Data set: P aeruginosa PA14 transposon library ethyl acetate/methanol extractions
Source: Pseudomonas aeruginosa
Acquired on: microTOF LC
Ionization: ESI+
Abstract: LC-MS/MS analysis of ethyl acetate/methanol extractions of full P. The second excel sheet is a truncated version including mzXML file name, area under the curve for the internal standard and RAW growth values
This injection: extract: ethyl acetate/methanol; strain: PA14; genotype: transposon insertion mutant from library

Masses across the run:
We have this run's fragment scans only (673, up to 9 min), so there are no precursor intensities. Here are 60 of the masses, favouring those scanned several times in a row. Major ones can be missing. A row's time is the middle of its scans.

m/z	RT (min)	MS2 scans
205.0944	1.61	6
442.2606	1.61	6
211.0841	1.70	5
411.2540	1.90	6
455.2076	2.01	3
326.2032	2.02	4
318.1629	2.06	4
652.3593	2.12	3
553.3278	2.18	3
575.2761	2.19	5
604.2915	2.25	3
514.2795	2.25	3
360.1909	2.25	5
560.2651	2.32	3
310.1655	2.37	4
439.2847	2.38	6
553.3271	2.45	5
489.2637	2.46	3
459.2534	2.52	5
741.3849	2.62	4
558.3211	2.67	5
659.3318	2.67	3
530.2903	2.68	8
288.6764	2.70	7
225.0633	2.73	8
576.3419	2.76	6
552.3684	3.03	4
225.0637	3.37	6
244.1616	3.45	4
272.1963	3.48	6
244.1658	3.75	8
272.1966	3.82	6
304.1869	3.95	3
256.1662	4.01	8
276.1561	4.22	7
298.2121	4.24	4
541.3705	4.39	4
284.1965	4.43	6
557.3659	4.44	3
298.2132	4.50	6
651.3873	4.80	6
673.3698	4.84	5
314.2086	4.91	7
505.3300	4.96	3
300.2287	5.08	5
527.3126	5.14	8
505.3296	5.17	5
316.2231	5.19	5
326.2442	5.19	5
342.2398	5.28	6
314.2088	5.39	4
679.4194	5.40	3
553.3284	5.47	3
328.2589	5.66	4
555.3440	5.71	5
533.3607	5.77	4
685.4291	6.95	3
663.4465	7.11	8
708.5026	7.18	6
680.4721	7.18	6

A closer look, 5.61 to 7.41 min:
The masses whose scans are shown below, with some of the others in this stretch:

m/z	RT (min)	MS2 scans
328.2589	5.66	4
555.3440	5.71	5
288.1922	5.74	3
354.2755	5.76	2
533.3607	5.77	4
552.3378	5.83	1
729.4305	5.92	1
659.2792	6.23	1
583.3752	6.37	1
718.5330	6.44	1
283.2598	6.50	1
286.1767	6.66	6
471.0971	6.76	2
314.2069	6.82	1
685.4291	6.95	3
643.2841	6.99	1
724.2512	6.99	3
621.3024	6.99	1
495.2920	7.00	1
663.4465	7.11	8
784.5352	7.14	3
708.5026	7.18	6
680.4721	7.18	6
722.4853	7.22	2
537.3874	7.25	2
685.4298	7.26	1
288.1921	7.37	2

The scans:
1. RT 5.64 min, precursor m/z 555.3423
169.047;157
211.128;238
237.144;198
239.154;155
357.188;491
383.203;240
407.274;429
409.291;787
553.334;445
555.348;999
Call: Ion C28H50NaO9+, likely [M+Na]+ of C28H50O9; structure open. Likely class: Fatty Acyls. What was isolated is the M+2 isotope of that ion.

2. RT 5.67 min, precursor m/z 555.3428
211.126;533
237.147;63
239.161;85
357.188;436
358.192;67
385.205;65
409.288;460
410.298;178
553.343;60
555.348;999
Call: Ion C28H50NaO9+, likely [M+Na]+ of C28H50O9; structure open. What was isolated is the M+2 isotope of that ion.

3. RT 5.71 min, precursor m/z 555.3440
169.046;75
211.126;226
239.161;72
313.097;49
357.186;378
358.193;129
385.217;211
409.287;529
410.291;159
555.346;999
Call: Ion formula C28H52NaO9+; adduct and structure open.

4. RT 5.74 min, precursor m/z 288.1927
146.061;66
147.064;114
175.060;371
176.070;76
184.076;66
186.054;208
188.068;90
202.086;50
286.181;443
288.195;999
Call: Ion formula C18H26NO2+; adduct and structure open.

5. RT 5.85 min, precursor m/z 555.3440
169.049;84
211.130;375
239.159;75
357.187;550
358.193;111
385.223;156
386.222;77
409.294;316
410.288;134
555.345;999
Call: [M+Na]+ of C28H52O9; a weak lead is CCCCCCCCCC(CC(=O)O)OC(=O)CC(CCCCCCC)OC1OC(C)C(O)C(O)C1O or something close to it. Likely class: Fatty Acyls.
Ranked candidates for C28H52O9 [M+Na]+: CCCCCCCCCC(CC(=O)O)OC(=O)CC(CCCCCCC)OC1OC(C)C(O)C(O)C1O (0.33); CCCCCCCCCC(CC(=O)OC(CCCCCCC)CC(=O)O)OC1OC(C)C(O)C(O)C1O (0.13); not listed (0.54)
Peaks: 555.345 = C28H52NaO9+ (precursor); 239.159 = C12H24NaO3+; 211.130 = C10H20NaO3+

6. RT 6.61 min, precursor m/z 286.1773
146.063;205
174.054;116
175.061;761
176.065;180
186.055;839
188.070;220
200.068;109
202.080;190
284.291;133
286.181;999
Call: Best ion formula, uncertain: C18H24NO2+.
Ranked candidates for C18H23NO2 [M+H]+: 1-hydroxy-2-(non-1-en-1-yl)quinolin-4-one, CCCCCCCC=Cc1cc(=O)c2ccccc2n1O (0.32); not listed (0.68)
Peaks: 286.181 = C18H24NO2+ (precursor); 200.068 = C12H10NO2+ (C6H14 lost); 188.070 = C11H10NO2+ (C7H14 lost); 186.055 = C11H8NO2+ (C7H16 lost); 174.054 = C10H8NO2+ (C8H16 lost)

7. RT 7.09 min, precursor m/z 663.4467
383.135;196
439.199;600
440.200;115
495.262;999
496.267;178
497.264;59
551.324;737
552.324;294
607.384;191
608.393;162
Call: Likely Tris(2,4-di-tert-butylphenyl)phosphate, CC(C)(C)c1ccc(OP(=O)(Oc2ccc(C(C)(C)C)cc2C(C)(C)C)Oc2ccc(C(C)(C)C)cc2C(C)(C)C)c(C(C)(C)C)c1 (C42H63O4P, [M+H]+). Likely class: Organic phosphoric acids and derivatives.
Ranked candidates for C42H63O4P [M+H]+: Tris(2,4-di-tert-butylphenyl)phosphate, CC(C)(C)c1ccc(OP(=O)(Oc2ccc(C(C)(C)C)cc2C(C)(C)C)Oc2ccc(C(C)(C)C)cc2C(C)(C)C)c(C(C)(C)C)c1 (0.83); not listed (0.17)
Peaks: 607.384 = C38H56O4P+ (C4H8 lost); 551.324 = C34H48O4P+ (C8H16 lost); 495.262 = C30H40O4P+ (C12H24 lost); 439.199 = C26H32O4P+

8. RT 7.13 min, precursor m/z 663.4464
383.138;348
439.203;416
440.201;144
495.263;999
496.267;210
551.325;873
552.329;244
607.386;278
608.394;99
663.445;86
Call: Likely Tris(2,4-di-tert-butylphenyl)phosphate, CC(C)(C)c1ccc(OP(=O)(Oc2ccc(C(C)(C)C)cc2C(C)(C)C)Oc2ccc(C(C)(C)C)cc2C(C)(C)C)c(C(C)(C)C)c1 (C42H63O4P, [M+H]+).
Ranked candidates for C42H63O4P [M+H]+: Tris(2,4-di-tert-butylphenyl)phosphate, CC(C)(C)c1ccc(OP(=O)(Oc2ccc(C(C)(C)C)cc2C(C)(C)C)Oc2ccc(C(C)(C)C)cc2C(C)(C)C)c(C(C)(C)C)c1 (0.83); not listed (0.17)
Peaks: 607.386 = C38H56O4P+ (C4H8 lost); 551.325 = C34H48O4P+ (C8H16 lost); 495.263 = C30H40O4P+ (C12H24 lost); 439.203 = C26H32O4P+; 383.138 = C22H24O4P+

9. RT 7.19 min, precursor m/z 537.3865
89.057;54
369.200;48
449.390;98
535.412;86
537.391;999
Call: Best ion formula, uncertain: C35H54O2P+.

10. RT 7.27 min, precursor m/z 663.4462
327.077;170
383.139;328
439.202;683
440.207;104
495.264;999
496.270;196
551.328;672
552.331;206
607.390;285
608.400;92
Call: Likely Tris(2,4-di-tert-butylphenyl)phosphate, CC(C)(C)c1ccc(OP(=O)(Oc2ccc(C(C)(C)C)cc2C(C)(C)C)Oc2ccc(C(C)(C)C)cc2C(C)(C)C)c(C(C)(C)C)c1 (C42H63O4P, [M+H]+). Likely class: Organic phosphoric acids and derivatives.
Ranked candidates for C42H63O4P [M+H]+: Tris(2,4-di-tert-butylphenyl)phosphate, CC(C)(C)c1ccc(OP(=O)(Oc2ccc(C(C)(C)C)cc2C(C)(C)C)Oc2ccc(C(C)(C)C)cc2C(C)(C)C)c(C(C)(C)C)c1 (0.84); not listed (0.16)
Peaks: 607.390 = C38H56O4P+ (C4H8 lost); 551.328 = C34H48O4P+ (C8H16 lost); 495.264 = C30H40O4P+ (C12H24 lost); 439.202 = C26H32O4P+; 383.139 = C22H24O4P+

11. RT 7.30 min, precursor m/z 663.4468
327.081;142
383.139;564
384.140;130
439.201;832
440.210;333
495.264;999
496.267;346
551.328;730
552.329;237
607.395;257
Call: Likely Tris(2,4-di-tert-butylphenyl)phosphate, CC(C)(C)c1ccc(OP(=O)(Oc2ccc(C(C)(C)C)cc2C(C)(C)C)Oc2ccc(C(C)(C)C)cc2C(C)(C)C)c(C(C)(C)C)c1 (C42H63O4P, [M+H]+). Likely class: Organic phosphoric acids and derivatives.
Ranked candidates for C42H63O4P [M+H]+: Tris(2,4-di-tert-butylphenyl)phosphate, CC(C)(C)c1ccc(OP(=O)(Oc2ccc(C(C)(C)C)cc2C(C)(C)C)Oc2ccc(C(C)(C)C)cc2C(C)(C)C)c(C(C)(C)C)c1 (0.83); not listed (0.17)
Peaks: 607.395 = C38H56O4P+ (C4H8 lost); 551.328 = C34H48O4P+ (C8H16 lost); 495.264 = C30H40O4P+ (C12H24 lost); 439.201 = C26H32O4P+; 383.139 = C22H24O4P+

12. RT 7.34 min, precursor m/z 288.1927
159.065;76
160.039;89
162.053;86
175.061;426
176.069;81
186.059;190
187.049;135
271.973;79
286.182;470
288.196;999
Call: Best ion formula, uncertain: C18H26NO2+.

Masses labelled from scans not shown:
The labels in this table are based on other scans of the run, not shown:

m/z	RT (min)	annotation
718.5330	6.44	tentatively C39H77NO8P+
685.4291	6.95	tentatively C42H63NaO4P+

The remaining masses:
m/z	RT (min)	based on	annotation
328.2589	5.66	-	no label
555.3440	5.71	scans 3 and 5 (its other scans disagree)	tentatively CCCCCCCCCC(CC(=O)O)OC(=O)CC(CCCCCCC)OC1OC(C)C(O)C(O)C1O or an isomer, C28H52O9 [M+Na]+
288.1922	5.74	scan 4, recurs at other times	probably C18H26NO2+ (perhaps background, or a peak's tail)
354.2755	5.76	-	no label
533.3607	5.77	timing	probably [M+H]+ of the molecule that gives 555.3440 (C28H52O9)
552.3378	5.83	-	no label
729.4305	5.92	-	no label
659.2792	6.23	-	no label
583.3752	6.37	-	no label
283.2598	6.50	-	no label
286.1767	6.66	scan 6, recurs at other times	tentatively C18H24NO2+ (perhaps background, or a peak's tail)
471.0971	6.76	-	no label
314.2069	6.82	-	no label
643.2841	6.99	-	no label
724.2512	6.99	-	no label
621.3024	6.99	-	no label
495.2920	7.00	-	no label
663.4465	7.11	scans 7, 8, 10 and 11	likely Tris(2,4-di-tert-butylphenyl)phosphate, C42H63O4P [M+H]+, usually a lab contaminant
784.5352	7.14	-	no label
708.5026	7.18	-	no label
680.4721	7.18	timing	probably [M+NH4]+ of the molecule that gives 663.4465 (likely Tris(2,4-di-tert-butylphenyl)phosphate), usually a lab contaminant
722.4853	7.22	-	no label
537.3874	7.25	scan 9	tentatively C35H54O2P+
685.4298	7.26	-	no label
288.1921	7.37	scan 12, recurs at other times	tentatively C18H26NO2+ (perhaps background, or a peak's tail)

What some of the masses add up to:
- At 5.71 min, 2 masses probably come from one molecule, tentatively CCCCCCCCCC(CC(=O)O)OC(=O)CC(CCCCCCC)OC1OC(C)C(O)C(O)C1O or an isomer (C28H52O9): 555.3440 [M+Na]+ and 533.3607 [M+H]+.
- At 7.11 min, 2 masses probably come from one molecule, likely Tris(2,4-di-tert-butylphenyl)phosphate (C42H63O4P), usually a lab contaminant: 663.4465 [M+H]+ and 680.4721 [M+NH4]+.